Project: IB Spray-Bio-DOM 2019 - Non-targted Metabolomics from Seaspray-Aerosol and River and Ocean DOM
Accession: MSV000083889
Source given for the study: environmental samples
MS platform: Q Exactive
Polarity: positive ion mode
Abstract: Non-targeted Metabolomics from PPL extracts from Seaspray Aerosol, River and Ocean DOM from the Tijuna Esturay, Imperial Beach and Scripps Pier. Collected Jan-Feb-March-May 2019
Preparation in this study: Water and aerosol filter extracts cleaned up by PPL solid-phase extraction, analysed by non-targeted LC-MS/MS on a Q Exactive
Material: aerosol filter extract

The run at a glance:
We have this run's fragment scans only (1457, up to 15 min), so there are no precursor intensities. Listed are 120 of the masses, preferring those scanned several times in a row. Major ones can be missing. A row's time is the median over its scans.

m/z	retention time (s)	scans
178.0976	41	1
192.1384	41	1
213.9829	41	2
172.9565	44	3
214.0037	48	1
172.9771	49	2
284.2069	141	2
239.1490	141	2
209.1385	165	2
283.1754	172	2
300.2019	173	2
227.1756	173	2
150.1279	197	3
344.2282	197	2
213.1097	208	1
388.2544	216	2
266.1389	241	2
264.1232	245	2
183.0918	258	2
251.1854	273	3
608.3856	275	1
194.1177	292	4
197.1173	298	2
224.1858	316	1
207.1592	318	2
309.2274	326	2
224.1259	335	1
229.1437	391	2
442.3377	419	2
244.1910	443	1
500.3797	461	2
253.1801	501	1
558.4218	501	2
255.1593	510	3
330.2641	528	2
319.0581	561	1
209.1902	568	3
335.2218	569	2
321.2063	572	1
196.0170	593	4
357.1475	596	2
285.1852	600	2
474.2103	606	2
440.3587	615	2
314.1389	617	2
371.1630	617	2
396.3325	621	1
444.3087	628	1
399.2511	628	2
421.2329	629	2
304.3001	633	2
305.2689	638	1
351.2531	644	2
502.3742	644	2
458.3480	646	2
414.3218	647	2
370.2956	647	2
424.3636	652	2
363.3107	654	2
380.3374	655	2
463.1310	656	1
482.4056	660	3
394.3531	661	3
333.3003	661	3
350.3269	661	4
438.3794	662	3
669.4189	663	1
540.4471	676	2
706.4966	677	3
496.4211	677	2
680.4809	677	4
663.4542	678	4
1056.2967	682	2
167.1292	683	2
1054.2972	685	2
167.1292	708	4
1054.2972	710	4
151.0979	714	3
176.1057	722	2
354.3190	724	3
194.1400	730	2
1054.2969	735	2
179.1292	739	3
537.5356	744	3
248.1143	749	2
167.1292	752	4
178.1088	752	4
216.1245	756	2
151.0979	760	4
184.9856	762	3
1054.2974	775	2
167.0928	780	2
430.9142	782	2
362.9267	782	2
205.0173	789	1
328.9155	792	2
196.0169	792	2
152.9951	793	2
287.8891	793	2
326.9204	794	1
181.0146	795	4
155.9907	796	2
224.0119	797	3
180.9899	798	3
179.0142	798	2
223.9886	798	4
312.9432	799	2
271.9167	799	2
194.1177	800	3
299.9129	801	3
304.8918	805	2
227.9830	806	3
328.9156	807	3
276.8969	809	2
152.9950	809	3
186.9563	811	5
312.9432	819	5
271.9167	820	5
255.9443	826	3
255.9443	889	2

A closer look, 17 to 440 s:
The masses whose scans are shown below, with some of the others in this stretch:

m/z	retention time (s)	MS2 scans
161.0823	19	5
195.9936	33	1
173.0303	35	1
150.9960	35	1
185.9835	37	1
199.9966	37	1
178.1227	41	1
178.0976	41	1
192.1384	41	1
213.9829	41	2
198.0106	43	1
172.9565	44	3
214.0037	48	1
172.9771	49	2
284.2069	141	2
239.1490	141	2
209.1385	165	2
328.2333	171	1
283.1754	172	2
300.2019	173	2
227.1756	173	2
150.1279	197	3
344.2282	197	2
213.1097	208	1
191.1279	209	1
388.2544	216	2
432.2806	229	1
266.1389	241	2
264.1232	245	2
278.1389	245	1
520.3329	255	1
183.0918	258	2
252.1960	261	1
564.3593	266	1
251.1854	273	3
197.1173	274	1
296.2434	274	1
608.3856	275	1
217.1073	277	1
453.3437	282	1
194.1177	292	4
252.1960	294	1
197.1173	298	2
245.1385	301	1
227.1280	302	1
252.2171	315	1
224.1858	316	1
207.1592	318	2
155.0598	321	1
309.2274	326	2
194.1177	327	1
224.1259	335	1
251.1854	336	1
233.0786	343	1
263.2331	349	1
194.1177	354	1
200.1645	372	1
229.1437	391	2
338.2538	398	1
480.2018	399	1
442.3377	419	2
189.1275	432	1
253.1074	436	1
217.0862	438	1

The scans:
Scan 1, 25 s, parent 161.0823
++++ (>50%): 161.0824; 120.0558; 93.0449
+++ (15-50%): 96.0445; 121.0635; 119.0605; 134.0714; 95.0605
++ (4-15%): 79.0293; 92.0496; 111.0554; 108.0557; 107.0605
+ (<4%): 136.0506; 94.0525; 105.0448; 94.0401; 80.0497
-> The ion is C8H9N4+.
Fragment ions: 161.0824 = precursor; 134.0714 = C7H8N3+ (loss of HCN); 121.0635 = C6H7N3+•; 120.0558 = C6H6N3+ (loss of C2H3N); 119.0605 = C7H7N2+ (loss of CH2N2); 108.0557 = C5H6N3+ (loss of C3H3N); 107.0605 = C6H7N2+ (loss of C2H2N2); 95.0605 = C5H7N2+ (loss of C3H2N2); 93.0449 = C5H5N2+ (loss of C3H4N2); 92.0496 = C6H6N+ (loss of C2H3N3); 79.0293 = C4H3N2+ (loss of C4H6N2)

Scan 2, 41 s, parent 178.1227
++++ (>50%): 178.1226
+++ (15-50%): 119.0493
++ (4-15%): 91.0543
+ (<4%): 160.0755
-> The ion is C11H16NO+.
Fragment ions: 178.1226 = precursor; 119.0493 = C8H7O+ (loss of C3H9N); 91.0543 = C7H7+ (loss of C4H9NO)
Structure candidates for C11H16NO [M]+, most likely first: trimethyl(phenacyl)azanium, C[N+](C)(C)CC(=O)c1ccccc1 19%; [(E)-2-(4-hydroxyphenyl)ethenyl]-trimethylazanium, C[N+](C)(C)C=Cc1ccc(O)cc1 6%; trimethyl-(4-methylbenzoyl)azanium, Cc1ccc(C(=O)[N+](C)(C)C)cc1 6%; (2-formylphenyl)methyl-trimethylazanium, C[N+](C)(C)Cc1ccccc1C=O 4%; not listed 65%

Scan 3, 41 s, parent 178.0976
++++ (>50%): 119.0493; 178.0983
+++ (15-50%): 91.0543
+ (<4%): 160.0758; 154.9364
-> C9H12N3O+; most likely C9H11N3O as [M+H]+. No structure assigned.
Fragment ions: 178.0983 = precursor; 119.0493 = C8H7O+ (loss of CH5N3); 91.0543 = C7H7+ (loss of C2H5N3O)

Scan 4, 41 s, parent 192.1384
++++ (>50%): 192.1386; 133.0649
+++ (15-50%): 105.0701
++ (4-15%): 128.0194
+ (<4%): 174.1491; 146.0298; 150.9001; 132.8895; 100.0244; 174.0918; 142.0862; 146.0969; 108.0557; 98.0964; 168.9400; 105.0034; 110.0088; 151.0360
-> The ion is C12H18NO+.
Fragment ions: 192.1386 = precursor; 133.0649 = C9H9O+ (loss of C3H9N); 105.0701 = C8H9+ (loss of C4H9NO)

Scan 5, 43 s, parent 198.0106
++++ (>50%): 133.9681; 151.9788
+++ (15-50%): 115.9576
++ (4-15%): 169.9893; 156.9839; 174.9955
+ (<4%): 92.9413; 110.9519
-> Likely inorganic or metal-containing ion.

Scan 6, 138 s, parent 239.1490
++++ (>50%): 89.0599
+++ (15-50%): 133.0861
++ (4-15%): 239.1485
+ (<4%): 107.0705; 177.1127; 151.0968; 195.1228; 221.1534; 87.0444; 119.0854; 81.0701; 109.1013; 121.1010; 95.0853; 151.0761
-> The ion is C10H23O6+. Class: Organooxygen compounds. May be an in-source fragment.
Fragment ions: 239.1485 = precursor; 133.0861 = C6H13O3+; 89.0599 = C4H9O2+

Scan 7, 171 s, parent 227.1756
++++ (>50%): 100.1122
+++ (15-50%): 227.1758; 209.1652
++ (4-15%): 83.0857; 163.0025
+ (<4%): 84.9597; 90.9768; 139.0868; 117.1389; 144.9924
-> The ion is C12H23N2O2+.
Fragment ions: 227.1758 = precursor; 209.1652 = C12H21N2O+ (loss of H2O); 100.1122 = C6H14N+; 83.0857 = C6H11+

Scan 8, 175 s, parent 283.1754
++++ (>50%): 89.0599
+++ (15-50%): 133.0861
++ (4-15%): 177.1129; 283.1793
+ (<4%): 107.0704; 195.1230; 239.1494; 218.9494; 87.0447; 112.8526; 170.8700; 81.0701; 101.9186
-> Level 2: Hexaethylene glycol | C12H26O7 | [M+H]+ | OCCOCCOCCOCCOCCOCCO.
Fragment ions: 239.1494 = C10H23O6+ (loss of C2H4O); 195.1230 = C8H19O5+ (loss of C4H8O2); 177.1129 = C8H17O4+; 133.0861 = C6H13O3+; 89.0599 = C4H9O2+; 87.0447 = C4H7O2+

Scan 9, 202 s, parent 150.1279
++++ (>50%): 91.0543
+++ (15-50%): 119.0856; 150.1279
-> The ion is C10H16N+. Class: Benzene and substituted derivatives.
Fragment ions: 150.1279 = precursor; 119.0856 = C9H11+ (loss of CH5N); 91.0543 = C7H7+ (loss of C3H9N)

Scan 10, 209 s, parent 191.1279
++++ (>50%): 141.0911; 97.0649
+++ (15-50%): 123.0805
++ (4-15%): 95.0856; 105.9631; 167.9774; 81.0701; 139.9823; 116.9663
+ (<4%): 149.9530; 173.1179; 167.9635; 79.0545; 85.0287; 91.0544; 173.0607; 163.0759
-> C9H19O4+; most likely C9H18O4 as [M+H]+. No structure assigned.
Fragment ions: 141.0911 = C8H13O2+; 123.0805 = C8H11O+; 97.0649 = C6H9O+; 95.0856 = C7H11+; 81.0701 = C6H9+

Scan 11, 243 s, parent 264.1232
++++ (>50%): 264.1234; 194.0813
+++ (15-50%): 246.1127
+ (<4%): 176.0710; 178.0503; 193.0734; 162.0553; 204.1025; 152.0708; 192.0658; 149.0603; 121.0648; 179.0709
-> C14H18NO4+; most likely C14H17NO4 as [M+H]+. No structure assigned.
Fragment ions: 264.1234 = precursor; 246.1127 = C14H16NO3+ (loss of H2O); 194.0813 = C10H12NO3+ (loss of C4H6O); 178.0503 = C9H8NO3+ (loss of C5H10O); 176.0710 = C10H10NO2+ (loss of C4H8O2)
Structure candidates for C14H17NO4 [M+H]+, most likely first: N-(7-acetyl-2,3-dihydro-1,4-benzodioxin-6-yl)butanamide, CCCC(=O)Nc1cc2c(cc1C(C)=O)OCCO2 11%; not listed 89%

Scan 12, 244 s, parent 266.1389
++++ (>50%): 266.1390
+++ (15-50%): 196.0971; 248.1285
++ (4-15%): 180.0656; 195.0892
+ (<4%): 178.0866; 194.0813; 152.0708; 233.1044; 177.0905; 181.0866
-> The ion is C14H20NO4+.
Fragment ions: 266.1390 = precursor; 248.1285 = C14H18NO3+ (loss of H2O); 196.0971 = C10H14NO3+ (loss of C4H6O); 195.0892 = C10H13NO3+•; 180.0656 = C9H10NO3+ (loss of C5H10O)

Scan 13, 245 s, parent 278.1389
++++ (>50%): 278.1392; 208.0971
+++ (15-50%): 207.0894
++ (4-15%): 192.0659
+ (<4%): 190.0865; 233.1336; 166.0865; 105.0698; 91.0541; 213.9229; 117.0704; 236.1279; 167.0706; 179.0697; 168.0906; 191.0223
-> The ion is C15H20NO4+.
Fragment ions: 278.1392 = precursor; 208.0971 = C11H14NO3+ (loss of C4H6O); 207.0894 = C11H13NO3+•; 192.0659 = C10H10NO3+ (loss of C5H10O); 190.0865 = C11H12NO2+ (loss of C4H8O2); 166.0865 = C9H12NO2+

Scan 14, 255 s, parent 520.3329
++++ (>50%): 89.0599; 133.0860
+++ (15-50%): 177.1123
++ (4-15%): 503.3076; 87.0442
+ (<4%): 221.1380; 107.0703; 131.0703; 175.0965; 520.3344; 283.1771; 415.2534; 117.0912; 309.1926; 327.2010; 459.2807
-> [M+NH4]+ of undecaethylene glycol (C22H46O12); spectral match. C(COCCOCCOCCOCCO)OCCOCCOCCOCCOCCOCCO. Belongs to Organic oxygen compounds > Organooxygen compounds.
Fragment ions: 520.3344 = precursor; 503.3076 = C22H47O12+ (loss of NH3); 221.1380 = C10H21O5+; 177.1123 = C8H17O4+; 175.0965 = C8H15O4+; 133.0860 = C6H13O3+; 131.0703 = C6H11O3+; 89.0599 = C4H9O2+; 87.0442 = C4H7O2+

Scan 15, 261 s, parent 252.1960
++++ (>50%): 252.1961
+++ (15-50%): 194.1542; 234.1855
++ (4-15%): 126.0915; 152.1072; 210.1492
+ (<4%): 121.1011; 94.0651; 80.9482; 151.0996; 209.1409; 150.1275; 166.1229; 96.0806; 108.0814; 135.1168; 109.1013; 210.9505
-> The ion is C15H26NO2+.
Fragment ions: 252.1961 = precursor; 234.1855 = C15H24NO+ (loss of H2O); 210.1492 = C12H20NO2+ (loss of C3H6); 194.1542 = C12H20NO+ (loss of C3H6O); 152.1072 = C9H14NO+; 126.0915 = C7H12NO+; 121.1011 = C9H13+

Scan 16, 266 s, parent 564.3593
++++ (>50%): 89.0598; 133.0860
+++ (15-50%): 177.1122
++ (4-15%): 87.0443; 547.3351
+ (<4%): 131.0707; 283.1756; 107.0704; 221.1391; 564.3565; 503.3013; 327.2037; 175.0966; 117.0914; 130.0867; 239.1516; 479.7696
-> C24H50O13, seen as [M+NH4]+. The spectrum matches dodecaethylene glycol, OCCOCCOCCOCCOCCOCCOCCOCCOCCOCCOCCOCCO (MSI level 2). Class: Organooxygen compounds.
Fragment ions: 564.3565 = precursor; 221.1391 = C10H21O5+; 177.1122 = C8H17O4+; 175.0966 = C8H15O4+; 133.0860 = C6H13O3+; 131.0707 = C6H11O3+; 117.0914 = C6H13O2+; 89.0598 = C4H9O2+; 87.0443 = C4H7O2+

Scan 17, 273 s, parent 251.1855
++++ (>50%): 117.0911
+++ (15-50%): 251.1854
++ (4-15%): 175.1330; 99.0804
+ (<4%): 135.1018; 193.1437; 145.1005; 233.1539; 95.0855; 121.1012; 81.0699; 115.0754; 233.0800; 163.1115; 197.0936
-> The ion is C12H27O5+. Class: Organooxygen compounds.
Fragment ions: 251.1854 = precursor; 175.1330 = C9H19O3+ (loss of C3H8O2); 117.0911 = C6H13O2+; 99.0804 = C6H11O+

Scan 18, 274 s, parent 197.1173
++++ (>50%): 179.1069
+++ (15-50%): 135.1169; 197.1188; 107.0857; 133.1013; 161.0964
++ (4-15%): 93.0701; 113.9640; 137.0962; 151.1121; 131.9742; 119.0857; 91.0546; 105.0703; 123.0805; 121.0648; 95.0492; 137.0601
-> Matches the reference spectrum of Loliolide. Formula C11H16O3, ion [M+H]+, structure C1(C)(C)CC(O)CC2(C)OC(=O)C=C12. A positional isomer or stereoisomer could give the same spectrum. Class: Organoheterocyclic compounds / Benzofurans.
Fragment ions: 197.1188 = precursor; 179.1069 = C11H15O2+ (loss of H2O); 161.0964 = C11H13O+ (loss of 2 H2O); 151.1121 = C10H15O+ (loss of CH2O2); 137.0962 = C9H13O+ (loss of C2H4O2); 137.0601 = C8H9O2+ (loss of C3H8O); 135.1169 = C10H15+ (loss of CH2O3); 133.1013 = C10H13+ (loss of CH2O2 + H2O); 123.0805 = C8H11O+ (loss of C3H6O2); 121.0648 = C8H9O+ (loss of C3H8O2); 119.0857 = C9H11+ (loss of C2H6O3); 107.0857 = C8H11+ (loss of C3H6O3); 105.0703 = C8H9+ (loss of C3H8O3); 95.0492 = C6H7O+; 93.0701 = C7H9+; 91.0546 = C7H7+

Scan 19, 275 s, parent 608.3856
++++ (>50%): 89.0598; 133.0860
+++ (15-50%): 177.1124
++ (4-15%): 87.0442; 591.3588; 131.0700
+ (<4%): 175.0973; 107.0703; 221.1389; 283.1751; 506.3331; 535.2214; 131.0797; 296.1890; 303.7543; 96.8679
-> [M+NH4]+ of C26H54O14. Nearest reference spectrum HO-PEG13-OH, OCCOCCOCCOCCOCCOCCOCCOCCOCCOCCOCCOCCOCCO; the fit is partial, so an isomer is as likely.
Fragment ions: 221.1389 = C10H21O5+; 177.1124 = C8H17O4+; 133.0860 = C6H13O3+; 89.0598 = C4H9O2+; 87.0442 = C4H7O2+

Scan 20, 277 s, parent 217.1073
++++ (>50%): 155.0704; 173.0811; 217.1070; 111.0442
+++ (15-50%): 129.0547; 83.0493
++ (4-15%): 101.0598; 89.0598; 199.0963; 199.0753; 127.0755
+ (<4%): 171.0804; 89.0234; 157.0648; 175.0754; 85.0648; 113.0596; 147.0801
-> The ion is C10H17O5+.
Fragment ions: 217.1070 = precursor; 199.0963 = C10H15O4+ (loss of H2O); 173.0811 = C8H13O4+ (loss of C2H4O); 155.0704 = C8H11O3+ (loss of C2H6O2); 129.0547 = C6H9O3+ (loss of C4H8O2); 127.0755 = C7H11O2+ (loss of C3H6O3); 111.0442 = C6H7O2+; 101.0598 = C5H9O2+; 89.0598 = C4H9O2+; 83.0493 = C5H7O+

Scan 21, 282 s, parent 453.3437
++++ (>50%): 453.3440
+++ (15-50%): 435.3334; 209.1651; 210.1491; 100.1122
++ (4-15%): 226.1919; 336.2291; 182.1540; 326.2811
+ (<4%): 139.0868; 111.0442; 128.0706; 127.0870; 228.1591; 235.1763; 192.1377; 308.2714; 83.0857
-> The ion is C24H45N4O4+. Class: Lactams.
Fragment ions: 453.3440 = precursor; 435.3334 = C24H43N4O3+ (loss of H2O); 336.2291 = C18H30N3O3+; 326.2811 = C18H36N3O2+; 235.1763 = C9H23N4O3+; 228.1591 = C12H22NO3+; 226.1919 = C12H24N3O+; 210.1491 = C12H20NO2+; 209.1651 = C12H21N2O+; 192.1377 = C12H18NO+; 182.1540 = C11H20NO+; 139.0868 = C7H11N2O+; 128.0706 = C6H10NO2+; 127.0870 = C6H11N2O+; 111.0442 = C6H7O2+; 100.1122 = C6H14N+; 83.0857 = C6H11+

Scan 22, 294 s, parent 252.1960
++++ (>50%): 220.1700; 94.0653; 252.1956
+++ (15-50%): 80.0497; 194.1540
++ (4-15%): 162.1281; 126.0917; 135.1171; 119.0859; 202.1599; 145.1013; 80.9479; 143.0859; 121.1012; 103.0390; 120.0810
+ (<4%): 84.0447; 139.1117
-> The ion is C15H26NO2+.
Fragment ions: 252.1956 = precursor; 220.1700 = C14H22NO+ (loss of CH4O); 202.1599 = C14H20N+; 194.1540 = C12H20NO+ (loss of C3H6O); 162.1281 = C11H16N+ (loss of C4H10O2); 135.1171 = C10H15+; 126.0917 = C7H12NO+; 121.1012 = C9H13+; 120.0810 = C8H10N+; 119.0859 = C9H11+; 94.0653 = C6H8N+; 80.0497 = C5H6N+

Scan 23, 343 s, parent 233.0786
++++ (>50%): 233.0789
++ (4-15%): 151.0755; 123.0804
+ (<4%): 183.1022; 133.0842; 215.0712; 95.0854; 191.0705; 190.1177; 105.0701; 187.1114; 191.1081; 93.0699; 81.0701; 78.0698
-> C11H14NaO4+; most likely C11H14O4 as [M+Na]+. No structure assigned.
Fragment ions: 233.0789 = precursor; 191.0705 = C11H11O3+; 151.0755 = C9H11O2+ (loss of C2H3NaO2); 123.0804 = C8H11O+; 105.0701 = C8H9+; 95.0854 = C7H11+; 93.0699 = C7H9+; 81.0701 = C6H9+
Structure candidates for C11H14O4 [M+Na]+, most likely first: COc1ccc(CCC(=O)O)cc1OC 15%; not listed 85%

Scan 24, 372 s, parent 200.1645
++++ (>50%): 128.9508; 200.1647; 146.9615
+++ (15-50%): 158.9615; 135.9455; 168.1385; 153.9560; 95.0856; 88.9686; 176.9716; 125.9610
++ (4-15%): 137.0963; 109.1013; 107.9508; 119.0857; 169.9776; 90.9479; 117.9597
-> The ion is C11H22NO2+. A better scan would help confirm this. Much of the strong signal is not assigned to this ion.

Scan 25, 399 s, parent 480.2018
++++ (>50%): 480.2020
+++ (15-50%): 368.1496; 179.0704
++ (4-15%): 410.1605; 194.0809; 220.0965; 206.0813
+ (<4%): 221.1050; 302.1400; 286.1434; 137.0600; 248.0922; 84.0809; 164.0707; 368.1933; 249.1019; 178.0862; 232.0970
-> Formula only (level 4): ion C27H30NO7+; adduct uncertain.
Fragment ions: 480.2020 = precursor; 410.1605 = C23H24NO6+ (loss of C4H6O); 368.1496 = C21H22NO5+; 302.1400 = C17H20NO4+; 286.1434 = C17H20NO3+; 248.0922 = C13H14NO4+; 232.0970 = C13H14NO3+; 221.1050 = C12H15NO3+•; 220.0965 = C12H14NO3+; 206.0813 = C11H12NO3+; 194.0809 = C10H12NO3+; 179.0704 = C10H11O3+; 178.0862 = C10H12NO2+; 164.0707 = C9H10NO2+; 137.0600 = C8H9O2+; 84.0809 = C5H10N+

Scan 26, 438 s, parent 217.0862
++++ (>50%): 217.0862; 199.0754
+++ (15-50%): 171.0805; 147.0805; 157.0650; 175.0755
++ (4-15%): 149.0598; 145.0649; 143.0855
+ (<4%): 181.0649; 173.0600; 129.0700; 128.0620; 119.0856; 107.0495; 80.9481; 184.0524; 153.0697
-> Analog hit: Citrinin | CC1=C2C(=COC(C)C2C)C(=O)C(C(=O)O)=C1O | [M+H]+ | delta -34.0055 | -H2O2. (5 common, 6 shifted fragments) Ion C13H13O3+, neutral C13H12O3. The scaffold is a hypothesis.
Fragment ions: 217.0862 = precursor; 199.0754 = C13H11O2+ (loss of H2O); 181.0649 = C13H9O+ (loss of 2 H2O); 175.0755 = C11H11O2+ (loss of C2H2O); 171.0805 = C12H11O+ (loss of CH2O2); 157.0650 = C11H9O+ (loss of C2H4O2); 147.0805 = C10H11O+ (loss of C3H2O2); 119.0856 = C9H11+ (loss of C4H2O3); 107.0495 = C7H7O+

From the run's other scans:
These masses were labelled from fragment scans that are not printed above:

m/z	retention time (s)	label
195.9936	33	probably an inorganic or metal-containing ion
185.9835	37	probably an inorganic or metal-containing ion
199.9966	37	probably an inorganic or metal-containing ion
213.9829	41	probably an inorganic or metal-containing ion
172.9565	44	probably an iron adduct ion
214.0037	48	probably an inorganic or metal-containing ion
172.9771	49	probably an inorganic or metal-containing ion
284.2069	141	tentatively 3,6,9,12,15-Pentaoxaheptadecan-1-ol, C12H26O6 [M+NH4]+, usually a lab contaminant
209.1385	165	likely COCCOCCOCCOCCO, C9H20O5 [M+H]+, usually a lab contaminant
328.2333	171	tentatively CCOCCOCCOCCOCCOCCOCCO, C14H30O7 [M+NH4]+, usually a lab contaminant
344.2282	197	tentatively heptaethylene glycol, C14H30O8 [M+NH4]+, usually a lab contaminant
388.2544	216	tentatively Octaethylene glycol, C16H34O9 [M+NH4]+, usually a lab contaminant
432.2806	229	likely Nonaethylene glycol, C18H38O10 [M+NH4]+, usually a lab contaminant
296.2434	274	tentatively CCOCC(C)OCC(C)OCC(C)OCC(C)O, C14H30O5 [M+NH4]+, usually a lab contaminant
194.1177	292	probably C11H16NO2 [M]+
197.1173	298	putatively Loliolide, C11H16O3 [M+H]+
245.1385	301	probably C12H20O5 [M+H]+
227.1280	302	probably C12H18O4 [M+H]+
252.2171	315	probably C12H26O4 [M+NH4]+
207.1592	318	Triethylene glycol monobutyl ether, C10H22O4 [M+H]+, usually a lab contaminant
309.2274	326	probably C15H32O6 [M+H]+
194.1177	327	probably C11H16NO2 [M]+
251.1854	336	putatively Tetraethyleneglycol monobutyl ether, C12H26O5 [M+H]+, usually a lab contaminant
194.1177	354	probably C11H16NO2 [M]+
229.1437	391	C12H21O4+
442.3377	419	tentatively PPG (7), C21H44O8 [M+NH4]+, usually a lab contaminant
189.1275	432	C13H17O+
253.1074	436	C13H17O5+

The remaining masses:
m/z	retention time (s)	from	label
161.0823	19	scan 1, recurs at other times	C8H9N4+ (perhaps background, or a peak's tail)
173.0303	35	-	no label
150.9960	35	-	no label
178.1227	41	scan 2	C11H16NO+
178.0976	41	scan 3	probably C9H11N3O [M+H]+
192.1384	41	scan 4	C12H18NO+
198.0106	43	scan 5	probably an inorganic or metal-containing ion
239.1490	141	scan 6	C10H23O6+
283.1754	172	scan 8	putatively Hexaethylene glycol, C12H26O7 [M+H]+, usually a lab contaminant
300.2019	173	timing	probably [M+NH4]+ of the molecule that gives 283.1754 (putatively Hexaethylene glycol), usually a lab contaminant
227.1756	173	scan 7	C12H23N2O2+
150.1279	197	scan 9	C10H16N+
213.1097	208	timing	probably [M+Na]+ of the molecule that gives 191.1279 (C9H18O4)
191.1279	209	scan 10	probably C9H18O4 [M+H]+
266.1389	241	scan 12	C14H20NO4+
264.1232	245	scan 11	probably C14H17NO4 [M+H]+
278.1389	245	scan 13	C15H20NO4+
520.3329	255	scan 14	putatively undecaethylene glycol, C22H46O12 [M+NH4]+, usually a lab contaminant
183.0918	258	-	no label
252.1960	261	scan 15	C15H26NO2+
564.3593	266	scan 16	putatively dodecaethylene glycol, C24H50O13 [M+NH4]+, usually a lab contaminant
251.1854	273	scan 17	C12H27O5+
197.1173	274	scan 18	putatively Loliolide, C11H16O3 [M+H]+
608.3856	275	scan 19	tentatively HO-PEG13-OH or an isomer, C26H54O14 [M+NH4]+, usually a lab contaminant
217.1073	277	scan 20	C10H17O5+
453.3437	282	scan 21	C24H45N4O4+
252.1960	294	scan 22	C15H26NO2+
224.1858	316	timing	probably [M+NH4]+ of the molecule that gives 207.1592 (Triethylene glycol monobutyl ether), usually a lab contaminant
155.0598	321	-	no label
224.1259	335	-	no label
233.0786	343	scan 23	probably C11H14O4 [M+Na]+
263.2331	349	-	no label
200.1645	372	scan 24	probably C11H22NO2+ (the spectrum may be mixed)
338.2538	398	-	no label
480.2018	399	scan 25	C27H30NO7+
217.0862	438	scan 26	probably C13H12O3 [M+H]+

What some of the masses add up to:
- At 172 s, 2 masses probably come from one molecule, putatively Hexaethylene glycol (C12H26O7), usually a lab contaminant: 283.1754 [M+H]+ and 300.2019 [M+NH4]+.
- At 209 s, 2 masses probably come from one molecule, C9H18O4: 191.1279 [M+H]+ and 213.1097 [M+Na]+.
- At 318 s, 2 masses probably come from one molecule, Triethylene glycol monobutyl ether (C10H22O4), usually a lab contaminant: 207.1592 [M+H]+ and 224.1858 [M+NH4]+.